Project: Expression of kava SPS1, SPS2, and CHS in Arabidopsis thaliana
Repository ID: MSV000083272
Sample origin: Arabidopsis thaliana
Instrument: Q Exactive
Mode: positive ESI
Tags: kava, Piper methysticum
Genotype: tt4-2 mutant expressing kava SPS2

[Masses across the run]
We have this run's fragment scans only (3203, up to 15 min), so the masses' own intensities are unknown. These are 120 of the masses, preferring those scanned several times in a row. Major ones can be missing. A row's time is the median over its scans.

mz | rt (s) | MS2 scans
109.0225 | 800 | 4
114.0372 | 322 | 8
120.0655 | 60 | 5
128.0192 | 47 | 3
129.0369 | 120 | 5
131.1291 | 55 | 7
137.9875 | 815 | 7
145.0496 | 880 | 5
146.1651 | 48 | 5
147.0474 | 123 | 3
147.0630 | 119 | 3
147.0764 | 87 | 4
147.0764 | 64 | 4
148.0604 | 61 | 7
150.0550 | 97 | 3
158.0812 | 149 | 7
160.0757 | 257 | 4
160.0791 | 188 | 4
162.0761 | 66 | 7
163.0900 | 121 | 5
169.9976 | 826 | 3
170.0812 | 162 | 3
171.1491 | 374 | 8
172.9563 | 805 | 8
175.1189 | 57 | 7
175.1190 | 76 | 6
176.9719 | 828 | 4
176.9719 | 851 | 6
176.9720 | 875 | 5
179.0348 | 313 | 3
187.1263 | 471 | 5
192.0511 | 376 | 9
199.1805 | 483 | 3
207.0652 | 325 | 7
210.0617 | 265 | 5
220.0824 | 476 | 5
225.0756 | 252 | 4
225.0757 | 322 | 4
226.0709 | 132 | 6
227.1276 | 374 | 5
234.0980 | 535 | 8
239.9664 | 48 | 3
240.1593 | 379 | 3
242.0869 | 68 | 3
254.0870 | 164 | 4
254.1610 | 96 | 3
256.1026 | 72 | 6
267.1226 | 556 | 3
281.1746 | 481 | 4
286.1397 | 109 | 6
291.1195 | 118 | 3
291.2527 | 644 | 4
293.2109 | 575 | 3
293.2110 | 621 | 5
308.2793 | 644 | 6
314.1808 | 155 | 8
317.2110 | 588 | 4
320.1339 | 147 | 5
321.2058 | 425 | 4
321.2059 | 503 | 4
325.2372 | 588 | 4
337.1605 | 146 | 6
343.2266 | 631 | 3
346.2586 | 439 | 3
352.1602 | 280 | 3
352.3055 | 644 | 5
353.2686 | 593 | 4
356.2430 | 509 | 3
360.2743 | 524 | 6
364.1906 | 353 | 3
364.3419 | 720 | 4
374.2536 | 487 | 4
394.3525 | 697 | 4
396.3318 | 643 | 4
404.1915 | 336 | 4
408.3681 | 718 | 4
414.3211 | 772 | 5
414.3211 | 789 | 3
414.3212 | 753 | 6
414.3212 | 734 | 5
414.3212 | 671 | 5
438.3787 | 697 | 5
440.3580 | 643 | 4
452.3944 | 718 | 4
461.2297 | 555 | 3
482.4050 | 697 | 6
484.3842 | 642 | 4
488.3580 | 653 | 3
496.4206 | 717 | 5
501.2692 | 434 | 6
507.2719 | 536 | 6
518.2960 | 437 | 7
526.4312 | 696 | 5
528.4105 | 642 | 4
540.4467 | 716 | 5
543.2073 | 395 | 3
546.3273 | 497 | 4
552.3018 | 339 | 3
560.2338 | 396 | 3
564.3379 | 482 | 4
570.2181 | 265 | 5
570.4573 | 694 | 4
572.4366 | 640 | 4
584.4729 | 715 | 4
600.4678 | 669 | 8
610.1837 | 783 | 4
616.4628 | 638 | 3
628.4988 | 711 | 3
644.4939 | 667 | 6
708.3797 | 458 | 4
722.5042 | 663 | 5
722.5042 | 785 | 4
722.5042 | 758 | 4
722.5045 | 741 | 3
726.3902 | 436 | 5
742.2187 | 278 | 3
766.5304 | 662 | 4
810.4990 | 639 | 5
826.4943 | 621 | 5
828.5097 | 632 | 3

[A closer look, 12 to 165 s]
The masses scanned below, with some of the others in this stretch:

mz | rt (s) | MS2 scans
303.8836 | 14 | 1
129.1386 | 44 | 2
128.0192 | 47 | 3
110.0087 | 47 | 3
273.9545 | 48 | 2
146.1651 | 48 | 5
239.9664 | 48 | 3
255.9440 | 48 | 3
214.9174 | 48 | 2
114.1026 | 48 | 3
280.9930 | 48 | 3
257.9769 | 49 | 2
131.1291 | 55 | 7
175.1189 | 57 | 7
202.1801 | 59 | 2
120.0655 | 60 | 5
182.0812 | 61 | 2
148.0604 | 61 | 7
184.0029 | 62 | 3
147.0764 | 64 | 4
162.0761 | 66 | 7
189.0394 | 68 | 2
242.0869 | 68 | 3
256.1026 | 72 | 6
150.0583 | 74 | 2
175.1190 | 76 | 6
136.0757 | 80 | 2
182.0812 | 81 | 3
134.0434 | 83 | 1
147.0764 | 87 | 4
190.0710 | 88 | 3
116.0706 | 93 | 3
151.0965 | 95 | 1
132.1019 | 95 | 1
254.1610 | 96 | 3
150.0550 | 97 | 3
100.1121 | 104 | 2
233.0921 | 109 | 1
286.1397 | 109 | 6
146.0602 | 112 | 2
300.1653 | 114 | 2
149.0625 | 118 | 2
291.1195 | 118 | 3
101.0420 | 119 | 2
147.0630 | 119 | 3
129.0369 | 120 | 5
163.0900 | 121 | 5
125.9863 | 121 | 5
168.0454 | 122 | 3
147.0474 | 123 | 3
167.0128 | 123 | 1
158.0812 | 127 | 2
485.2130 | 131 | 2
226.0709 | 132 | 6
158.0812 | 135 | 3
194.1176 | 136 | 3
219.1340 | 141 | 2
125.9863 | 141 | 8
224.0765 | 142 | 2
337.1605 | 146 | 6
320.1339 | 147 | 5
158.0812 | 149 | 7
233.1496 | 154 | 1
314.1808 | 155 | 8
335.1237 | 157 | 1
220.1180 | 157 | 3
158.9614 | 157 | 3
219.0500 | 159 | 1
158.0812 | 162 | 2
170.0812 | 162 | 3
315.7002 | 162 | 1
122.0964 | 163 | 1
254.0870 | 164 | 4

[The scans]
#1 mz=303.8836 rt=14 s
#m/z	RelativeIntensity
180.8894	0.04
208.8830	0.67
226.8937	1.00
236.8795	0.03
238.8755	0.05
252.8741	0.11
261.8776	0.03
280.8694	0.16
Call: Likely inorganic or metal-containing ion.

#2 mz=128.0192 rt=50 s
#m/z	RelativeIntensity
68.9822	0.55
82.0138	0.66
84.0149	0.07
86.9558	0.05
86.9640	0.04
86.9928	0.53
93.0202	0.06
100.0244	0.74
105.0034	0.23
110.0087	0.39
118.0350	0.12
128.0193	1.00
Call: Reads as magnesium adduct ion (MgC3H6NO3+).

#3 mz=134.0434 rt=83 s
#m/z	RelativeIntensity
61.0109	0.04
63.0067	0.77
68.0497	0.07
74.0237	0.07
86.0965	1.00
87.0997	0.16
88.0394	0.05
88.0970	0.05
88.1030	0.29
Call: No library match. No confident formula. Fragments with one fitting formula: 88.0394 C3H6NO2+, 74.0237 C2H4NO2+, 68.0497 C4H6N+.

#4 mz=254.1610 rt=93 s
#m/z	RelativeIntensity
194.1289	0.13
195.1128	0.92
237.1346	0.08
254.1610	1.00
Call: [M+H]+ of C11H19N5O2; a weak lead is Verpacamide A, NC(N)=NCCCC1NC(=O)C2CCCN2C1=O or something close to it. Class: Carboxylic acids and derivatives.
Peak formulas, by exact mass: 254.1610 precursor; 237.1346 C11H17N4O2+ loss of NH3; 195.1128 C10H15N2O2+ loss of CH5N3; 194.1289 C10H16N3O+ loss of CH4N2O

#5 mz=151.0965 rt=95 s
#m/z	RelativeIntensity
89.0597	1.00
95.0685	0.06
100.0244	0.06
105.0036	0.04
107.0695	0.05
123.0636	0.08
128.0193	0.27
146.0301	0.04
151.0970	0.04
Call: Likely Triethylene glycol, OCCOCCOCCO (C6H14O4, [M+H]+). Class: Organooxygen compounds.
Peak formulas, by exact mass: 151.0970 precursor; 107.0695 C4H11O3+ loss of C2H4O; 89.0597 C4H9O2+ (*CCOCCO)
Structure candidates for C6H14O4 [M+H]+, most likely first: 79% Triethylene glycol, OCCOCCOCCO; 21% none of these

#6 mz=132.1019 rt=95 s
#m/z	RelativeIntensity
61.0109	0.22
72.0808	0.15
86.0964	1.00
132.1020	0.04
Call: [M+H]+ of C6H13NO2; a weak lead is Leucine, CC(C)CC(N)C(=O)O or something close to it. Class: Carboxylic acids and derivatives.
Peak formulas, by exact mass: 132.1020 precursor; 86.0964 C5H12N+ loss of CH2O2; 72.0808 C4H10N+ loss of C2H4O2

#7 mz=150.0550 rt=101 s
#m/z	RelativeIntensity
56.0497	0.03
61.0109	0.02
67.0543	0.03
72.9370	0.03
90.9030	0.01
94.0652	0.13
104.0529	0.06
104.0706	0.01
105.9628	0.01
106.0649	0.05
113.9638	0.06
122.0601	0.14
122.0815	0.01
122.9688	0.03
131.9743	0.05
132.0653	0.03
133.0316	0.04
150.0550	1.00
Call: The ion is C8H8NO2+.

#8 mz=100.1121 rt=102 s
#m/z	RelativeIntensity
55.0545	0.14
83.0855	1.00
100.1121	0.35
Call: The ion is C6H14N+. Class: Organonitrogen compounds.
Peak formulas, by exact mass: 100.1121 precursor; 83.0855 C6H11+ loss of NH3; 55.0545 C4H7+ loss of C2H7N

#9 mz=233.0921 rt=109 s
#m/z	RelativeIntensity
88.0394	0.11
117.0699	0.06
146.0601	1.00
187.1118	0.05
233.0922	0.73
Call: [M+H]+ of C12H12N2O3; best candidate, uncertain: 2-amino-3-(4-oxoquinolin-1-yl)propanoic acid, NC(Cn1ccc(=O)c2ccccc21)C(=O)O.
Peak formulas, by exact mass: 233.0922 precursor; 146.0601 C9H8NO+ loss of C3H5NO2; 117.0699 C9H9+; 88.0394 C3H6NO2+
Structure candidates for C12H12N2O3 [M+H]+, most likely first: 55% 2-amino-3-(4-oxoquinolin-1-yl)propanoic acid, NC(Cn1ccc(=O)c2ccccc21)C(=O)O; 45% none of these

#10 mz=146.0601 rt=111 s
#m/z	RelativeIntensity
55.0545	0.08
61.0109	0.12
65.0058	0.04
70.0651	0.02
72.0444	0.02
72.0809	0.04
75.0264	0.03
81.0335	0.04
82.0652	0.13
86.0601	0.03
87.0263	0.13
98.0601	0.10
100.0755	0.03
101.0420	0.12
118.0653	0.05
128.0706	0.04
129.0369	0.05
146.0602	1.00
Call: Tentative composition C9H8NO+. Possibly formed in the source.

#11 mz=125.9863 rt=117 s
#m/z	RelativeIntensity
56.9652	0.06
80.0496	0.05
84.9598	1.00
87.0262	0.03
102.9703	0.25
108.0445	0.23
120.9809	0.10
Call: Reads as calcium adduct ion (CaC3H4NO2+).

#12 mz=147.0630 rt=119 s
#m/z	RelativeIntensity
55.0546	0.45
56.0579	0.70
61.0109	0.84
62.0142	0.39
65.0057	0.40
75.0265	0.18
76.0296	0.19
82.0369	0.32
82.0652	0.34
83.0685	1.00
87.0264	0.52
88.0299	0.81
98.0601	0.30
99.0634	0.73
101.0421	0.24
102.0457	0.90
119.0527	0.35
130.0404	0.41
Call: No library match. No confident formula. Fragments with one fitting formula: 82.0652 C5H8N+.

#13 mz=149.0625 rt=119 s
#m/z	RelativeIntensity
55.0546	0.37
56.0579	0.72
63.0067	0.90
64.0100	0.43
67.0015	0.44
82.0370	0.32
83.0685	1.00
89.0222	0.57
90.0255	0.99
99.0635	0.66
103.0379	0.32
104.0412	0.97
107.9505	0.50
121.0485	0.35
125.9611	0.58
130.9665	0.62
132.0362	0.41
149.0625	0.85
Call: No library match. No confident formula. Neutral losses: NH3 to 132.0362, CH3NO to 104.0412. Fragments with one fitting formula: 55.0546 C4H7+.

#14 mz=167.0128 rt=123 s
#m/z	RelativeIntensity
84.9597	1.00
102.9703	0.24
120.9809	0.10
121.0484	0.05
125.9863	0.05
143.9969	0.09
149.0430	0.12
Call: Likely inorganic or metal-containing ion.

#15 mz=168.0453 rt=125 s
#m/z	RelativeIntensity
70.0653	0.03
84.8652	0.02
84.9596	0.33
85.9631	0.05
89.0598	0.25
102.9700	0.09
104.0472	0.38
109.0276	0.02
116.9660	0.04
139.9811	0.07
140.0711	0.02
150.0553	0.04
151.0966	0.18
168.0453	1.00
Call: Likely 5-methylsulfinylpentyl nitrile, C[S+]([O-])CCCCC#N (C6H11NOS, [M+Na]+).
Peak formulas, by exact mass: 168.0453 precursor; 104.0472 C5H7NNa+ loss of CH4OS; 70.0653 C4H8N+ (*CCCC#N)
Structure candidates for C6H11NOS [M+Na]+, most likely first: 74% 5-methylsulfinylpentyl nitrile, C[S+]([O-])CCCCC#N; 26% none of these

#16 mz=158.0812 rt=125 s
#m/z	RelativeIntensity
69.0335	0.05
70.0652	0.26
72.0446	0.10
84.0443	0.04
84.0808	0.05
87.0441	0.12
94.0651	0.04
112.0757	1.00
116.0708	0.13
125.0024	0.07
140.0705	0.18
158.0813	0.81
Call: Likely N-acetylproline, CC(=O)N1CCCC1C(=O)O (C7H11NO3, [M+H]+). Class: Carboxylic acids and derivatives.
Peak formulas, by exact mass: 158.0813 precursor; 140.0705 C7H10NO2+ loss of H2O; 116.0708 C5H10NO2+ loss of C2H2O; 112.0757 C6H10NO+ loss of CH2O2; 87.0441 C4H7O2+ loss of C3H5NO; 84.0808 C5H10N+ loss of C2H2O3; 84.0443 C4H6NO+ loss of C3H6O2; 72.0446 C3H6NO+ loss of C4H6O2; 70.0652 C4H8N+ pyrrolinium (proline/pyrrolidine immonium); 69.0335 C4H5O+ loss of C3H7NO2
Structure candidates for C7H11NO3 [M+H]+, most likely first: 79% N-acetylproline, CC(=O)N1CCCC1C(=O)O; 21% none of these

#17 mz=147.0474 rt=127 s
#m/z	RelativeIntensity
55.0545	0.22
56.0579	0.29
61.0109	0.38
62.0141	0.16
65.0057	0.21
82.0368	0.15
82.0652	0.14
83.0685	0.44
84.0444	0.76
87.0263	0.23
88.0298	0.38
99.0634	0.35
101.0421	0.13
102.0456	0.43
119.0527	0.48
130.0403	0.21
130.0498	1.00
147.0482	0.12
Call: The ion is C6H11O2S+. This ion alone may not settle the call. Some main peaks are unassigned, so the spectrum may be mixed.

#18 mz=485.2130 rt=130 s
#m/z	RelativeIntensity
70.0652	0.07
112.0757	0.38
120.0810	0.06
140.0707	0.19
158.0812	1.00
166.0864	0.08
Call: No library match. Ranked ion formulas (unconfirmed): C22H33N2O10+ 0.81. If C22H33N2O10+: fragment formulas: 166.0864 C9H12NO2+, 158.0812 C7H12NO3+, 140.0707 C7H10NO2+, 120.0810 C8H10N+, 112.0757 C6H10NO+, 70.0652 C4H8N+.

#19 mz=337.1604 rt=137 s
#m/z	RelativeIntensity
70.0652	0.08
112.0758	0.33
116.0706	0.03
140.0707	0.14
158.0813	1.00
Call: C13H25N2O8+; most likely C13H21NO8 as [M+NH4]+. No structure assigned. Class: Carboxylic acids and derivatives.
Peak formulas, by exact mass: 158.0813 C7H12NO3+; 140.0707 C7H10NO2+; 112.0758 C6H10NO+; 70.0652 C4H8N+
Structure candidates for C13H21NO8 [M+NH4]+, most likely first: 16% CC(=O)N1CCCC1C(=O)OC1OC(CO)C(O)C(O)C1O (in silico); 84% none of these

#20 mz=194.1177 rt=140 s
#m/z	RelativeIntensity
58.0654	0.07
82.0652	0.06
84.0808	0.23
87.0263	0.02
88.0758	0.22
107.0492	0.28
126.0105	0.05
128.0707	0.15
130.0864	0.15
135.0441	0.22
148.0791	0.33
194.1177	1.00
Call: C11H16NO2+; most likely C11H16NO2 as [M]+. No structure assigned.
Peak formulas, by exact mass: 194.1177 precursor; 135.0441 C8H7O2+ loss of C3H9N; 130.0864 C6H12NO2+ loss of C5H4; 128.0707 C6H10NO2+ loss of C5H6; 107.0492 C7H7O+ loss of C4H9NO; 88.0758 C4H10NO+; 84.0808 C5H10N+; 82.0652 C5H8N+; 58.0654 C3H8N+
Structure candidates for C11H16NO2 [M]+, most likely first: 21% C[N+](C)(C)CC(=O)c1ccc(O)cc1 (in silico); 79% none of these

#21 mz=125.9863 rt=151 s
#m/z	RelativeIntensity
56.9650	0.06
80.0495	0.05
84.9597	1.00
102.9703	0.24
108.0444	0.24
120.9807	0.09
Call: Reads as calcium adduct ion (CaC3H4NO2+).

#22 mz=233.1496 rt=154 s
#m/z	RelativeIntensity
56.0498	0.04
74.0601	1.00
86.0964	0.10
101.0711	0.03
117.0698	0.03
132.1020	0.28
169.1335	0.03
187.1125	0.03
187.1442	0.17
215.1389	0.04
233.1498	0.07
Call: C10H21N2O4+; most likely C10H20N2O4 as [M+H]+. No structure assigned. Class: Carboxylic acids and derivatives.
Peak formulas, by exact mass: 233.1498 precursor; 215.1389 C10H19N2O3+ loss of H2O; 187.1442 C9H19N2O2+ loss of CH2O2; 132.1020 C6H14NO2+; 86.0964 C5H12N+; 74.0601 C3H8NO+; 56.0498 C3H6N+

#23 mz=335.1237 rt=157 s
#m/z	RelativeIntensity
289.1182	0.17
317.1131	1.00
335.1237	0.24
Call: C16H19N2O6+; most likely C16H18N2O6 as [M+H]+. No structure assigned.
Peak formulas, by exact mass: 335.1237 precursor; 317.1131 C16H17N2O5+ loss of H2O; 289.1182 C15H17N2O4+ loss of CH2O2
Structure candidates for C16H18N2O6 [M+H]+, most likely first: 13% O=C1C2C3C=CC(C2C(=O)N1CCO)C1C(=O)N(CCO)C(=O)C31; 6% O=C(O)CCC(NC(Cc1c[nH]c2ccccc12)C(=O)O)C(=O)O; 4% O=C1C=C(N2CCCC2C(=O)O)C(=O)C=C1N1CCCC1C(=O)O; 77% none of these

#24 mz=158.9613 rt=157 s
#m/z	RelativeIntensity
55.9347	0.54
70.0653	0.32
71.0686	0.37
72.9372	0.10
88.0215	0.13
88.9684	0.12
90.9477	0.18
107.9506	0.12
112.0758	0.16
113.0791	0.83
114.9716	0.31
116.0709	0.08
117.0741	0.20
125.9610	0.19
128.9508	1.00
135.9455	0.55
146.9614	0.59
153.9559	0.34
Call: Likely salt cluster ion.

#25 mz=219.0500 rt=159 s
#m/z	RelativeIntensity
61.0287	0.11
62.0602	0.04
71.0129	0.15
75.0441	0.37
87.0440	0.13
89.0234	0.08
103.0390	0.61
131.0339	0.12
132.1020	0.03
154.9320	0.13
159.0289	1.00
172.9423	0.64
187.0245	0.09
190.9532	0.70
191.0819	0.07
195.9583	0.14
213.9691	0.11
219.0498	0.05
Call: Tentative composition C8H11O7+.
Peak formulas, by exact mass: 219.0498 precursor; 187.0245 C7H7O6+ loss of CH4O; 159.0289 C6H7O5+ loss of C2H4O2; 131.0339 C5H7O4+ loss of C3H4O3; 103.0390 C4H7O3+; 89.0234 C3H5O3+; 87.0440 C4H7O2+; 75.0441 C3H7O2+; 71.0129 C3H3O2+; 61.0287 C2H5O2+

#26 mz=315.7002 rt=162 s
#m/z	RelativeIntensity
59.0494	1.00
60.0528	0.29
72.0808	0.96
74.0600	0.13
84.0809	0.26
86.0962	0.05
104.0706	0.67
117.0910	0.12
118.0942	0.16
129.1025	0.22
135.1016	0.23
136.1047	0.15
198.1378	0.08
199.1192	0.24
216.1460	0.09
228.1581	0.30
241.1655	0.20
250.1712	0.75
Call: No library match. No confident formula. Fragments with one fitting formula: 104.0706 C4H10NO2+, 84.0809 C5H10N+, 74.0600 C3H8NO+, 72.0808 C4H10N+, 59.0494 C3H7O+. Possible markers: 84.0809 (lysine or pipecolate immonium).

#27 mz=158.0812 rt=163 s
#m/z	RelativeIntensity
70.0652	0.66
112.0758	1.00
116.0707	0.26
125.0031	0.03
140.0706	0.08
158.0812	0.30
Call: Likely N-acetylproline, CC(=O)N1CCCC1C(=O)O (C7H11NO3, [M+H]+). Class: Carboxylic acids and derivatives.
Peak formulas, by exact mass: 158.0812 precursor; 140.0706 C7H10NO2+ loss of H2O; 116.0707 C5H10NO2+ loss of C2H2O; 112.0758 C6H10NO+ loss of CH2O2; 70.0652 C4H8N+ pyrrolinium (proline/pyrrolidine immonium)
Structure candidates for C7H11NO3 [M+H]+, most likely first: 82% N-acetylproline, CC(=O)N1CCCC1C(=O)O; 18% none of these

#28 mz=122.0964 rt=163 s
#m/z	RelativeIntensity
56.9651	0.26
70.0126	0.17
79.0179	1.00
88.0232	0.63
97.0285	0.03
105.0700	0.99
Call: The ion is C8H12N+. This scan alone may not settle the call. Some main peaks are unassigned, so the spectrum may be mixed.

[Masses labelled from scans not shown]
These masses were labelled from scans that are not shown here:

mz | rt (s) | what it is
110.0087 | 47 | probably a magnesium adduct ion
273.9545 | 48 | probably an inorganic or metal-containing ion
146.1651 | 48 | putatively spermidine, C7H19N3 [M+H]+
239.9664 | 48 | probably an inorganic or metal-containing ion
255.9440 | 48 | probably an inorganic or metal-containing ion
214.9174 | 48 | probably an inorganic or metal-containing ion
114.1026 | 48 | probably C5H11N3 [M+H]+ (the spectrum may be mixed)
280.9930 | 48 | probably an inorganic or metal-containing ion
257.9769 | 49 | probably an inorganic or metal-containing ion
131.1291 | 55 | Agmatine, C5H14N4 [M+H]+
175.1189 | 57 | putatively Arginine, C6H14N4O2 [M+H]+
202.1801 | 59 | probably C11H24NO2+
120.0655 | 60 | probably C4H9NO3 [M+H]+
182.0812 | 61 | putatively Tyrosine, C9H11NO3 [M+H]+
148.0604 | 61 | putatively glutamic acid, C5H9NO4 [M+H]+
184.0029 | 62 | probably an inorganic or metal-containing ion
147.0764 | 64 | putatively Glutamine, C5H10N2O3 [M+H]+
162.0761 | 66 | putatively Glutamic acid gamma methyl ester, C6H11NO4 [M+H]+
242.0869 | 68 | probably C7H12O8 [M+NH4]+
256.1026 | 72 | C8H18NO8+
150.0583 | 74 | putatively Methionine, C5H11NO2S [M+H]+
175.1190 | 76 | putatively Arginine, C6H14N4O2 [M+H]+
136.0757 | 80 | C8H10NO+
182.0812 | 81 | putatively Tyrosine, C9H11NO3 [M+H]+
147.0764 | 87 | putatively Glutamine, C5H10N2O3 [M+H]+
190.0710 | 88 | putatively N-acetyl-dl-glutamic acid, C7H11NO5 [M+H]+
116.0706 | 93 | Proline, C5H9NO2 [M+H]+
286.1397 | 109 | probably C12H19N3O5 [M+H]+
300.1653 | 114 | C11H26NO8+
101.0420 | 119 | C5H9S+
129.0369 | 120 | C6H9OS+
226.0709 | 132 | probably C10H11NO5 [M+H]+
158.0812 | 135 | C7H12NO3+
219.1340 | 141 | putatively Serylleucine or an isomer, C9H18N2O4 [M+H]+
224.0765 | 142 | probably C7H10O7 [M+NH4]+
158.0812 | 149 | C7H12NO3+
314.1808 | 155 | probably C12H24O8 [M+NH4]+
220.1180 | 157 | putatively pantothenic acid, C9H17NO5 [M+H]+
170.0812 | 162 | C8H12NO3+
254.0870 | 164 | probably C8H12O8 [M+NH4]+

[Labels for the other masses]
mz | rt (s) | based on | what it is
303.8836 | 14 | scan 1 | probably an inorganic or metal-containing ion
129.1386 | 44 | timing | probably [M+H-NH3]+ of the molecule that gives 146.1651 (putatively spermidine)
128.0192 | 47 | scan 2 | probably a magnesium adduct ion
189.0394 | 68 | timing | probably [M+H-2H2O]+ of the molecule that gives 242.0869 (C7H12O8)
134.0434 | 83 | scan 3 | no label
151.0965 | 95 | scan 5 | likely Triethylene glycol, C6H14O4 [M+H]+, usually a lab contaminant
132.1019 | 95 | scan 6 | tentatively Leucine or an isomer, C6H13NO2 [M+H]+
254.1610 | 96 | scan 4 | tentatively Verpacamide A or an isomer, C11H19N5O2 [M+H]+
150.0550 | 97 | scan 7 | probably C8H8NO2+
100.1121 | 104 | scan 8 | C6H14N+
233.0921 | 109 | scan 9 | tentatively 2-amino-3-(4-oxoquinolin-1-yl)propanoic acid, C12H12N2O3 [M+H]+
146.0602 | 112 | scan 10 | tentatively C9H8NO+
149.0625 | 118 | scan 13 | no label
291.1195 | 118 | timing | probably [2M+H]+ of the molecule that gives 168.0454 (likely 5-methylsulfinylpentyl nitrile)
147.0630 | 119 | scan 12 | no label
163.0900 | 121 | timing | probably [M+NH4]+ of the molecule that gives 168.0454 (likely 5-methylsulfinylpentyl nitrile)
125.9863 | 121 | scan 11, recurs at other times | probably a calcium adduct ion (perhaps background, or a peak's tail)
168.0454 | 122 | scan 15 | likely 5-methylsulfinylpentyl nitrile, C6H11NOS [M+Na]+
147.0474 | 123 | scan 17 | probably C6H11O2S+ (the spectrum may be mixed)
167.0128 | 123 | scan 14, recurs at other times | probably an inorganic or metal-containing ion (perhaps background, or a peak's tail)
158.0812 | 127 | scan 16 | likely N-acetylproline, C7H11NO3 [M+H]+
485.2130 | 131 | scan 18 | no label
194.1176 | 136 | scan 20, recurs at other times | probably C11H16NO2 [M]+ (perhaps background, or a peak's tail)
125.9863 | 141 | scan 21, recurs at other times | probably a calcium adduct ion (perhaps background, or a peak's tail)
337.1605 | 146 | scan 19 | probably C13H21NO8 [M+NH4]+
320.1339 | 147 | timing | probably [M+H]+ of the molecule that gives 337.1605 (C13H21NO8)
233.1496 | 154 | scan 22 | probably C10H20N2O4 [M+H]+
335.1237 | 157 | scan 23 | probably C16H18N2O6 [M+H]+
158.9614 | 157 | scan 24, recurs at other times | probably a salt cluster ion (perhaps background, or a peak's tail)
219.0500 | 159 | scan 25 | tentatively C8H11O7+
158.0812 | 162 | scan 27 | likely N-acetylproline, C7H11NO3 [M+H]+
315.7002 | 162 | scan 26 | no label
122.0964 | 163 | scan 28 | probably C8H12N+ (the spectrum may be mixed)

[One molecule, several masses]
- At 48 s, 2 masses probably come from one molecule, putatively spermidine (C7H19N3): 146.1651 [M+H]+ and 129.1386 [M+H-NH3]+.
- At 68 s, 2 masses probably come from one molecule, C7H12O8: 242.0869 [M+NH4]+ and 189.0394 [M+H-2H2O]+.
- At 122 s, 3 masses probably come from one molecule, likely 5-methylsulfinylpentyl nitrile (C6H11NOS): 168.0454 [M+Na]+, 163.0900 [M+NH4]+ and 291.1195 [2M+H]+.
- At 146 s, 2 masses probably come from one molecule, C13H21NO8: 337.1605 [M+NH4]+ and 320.1339 [M+H]+.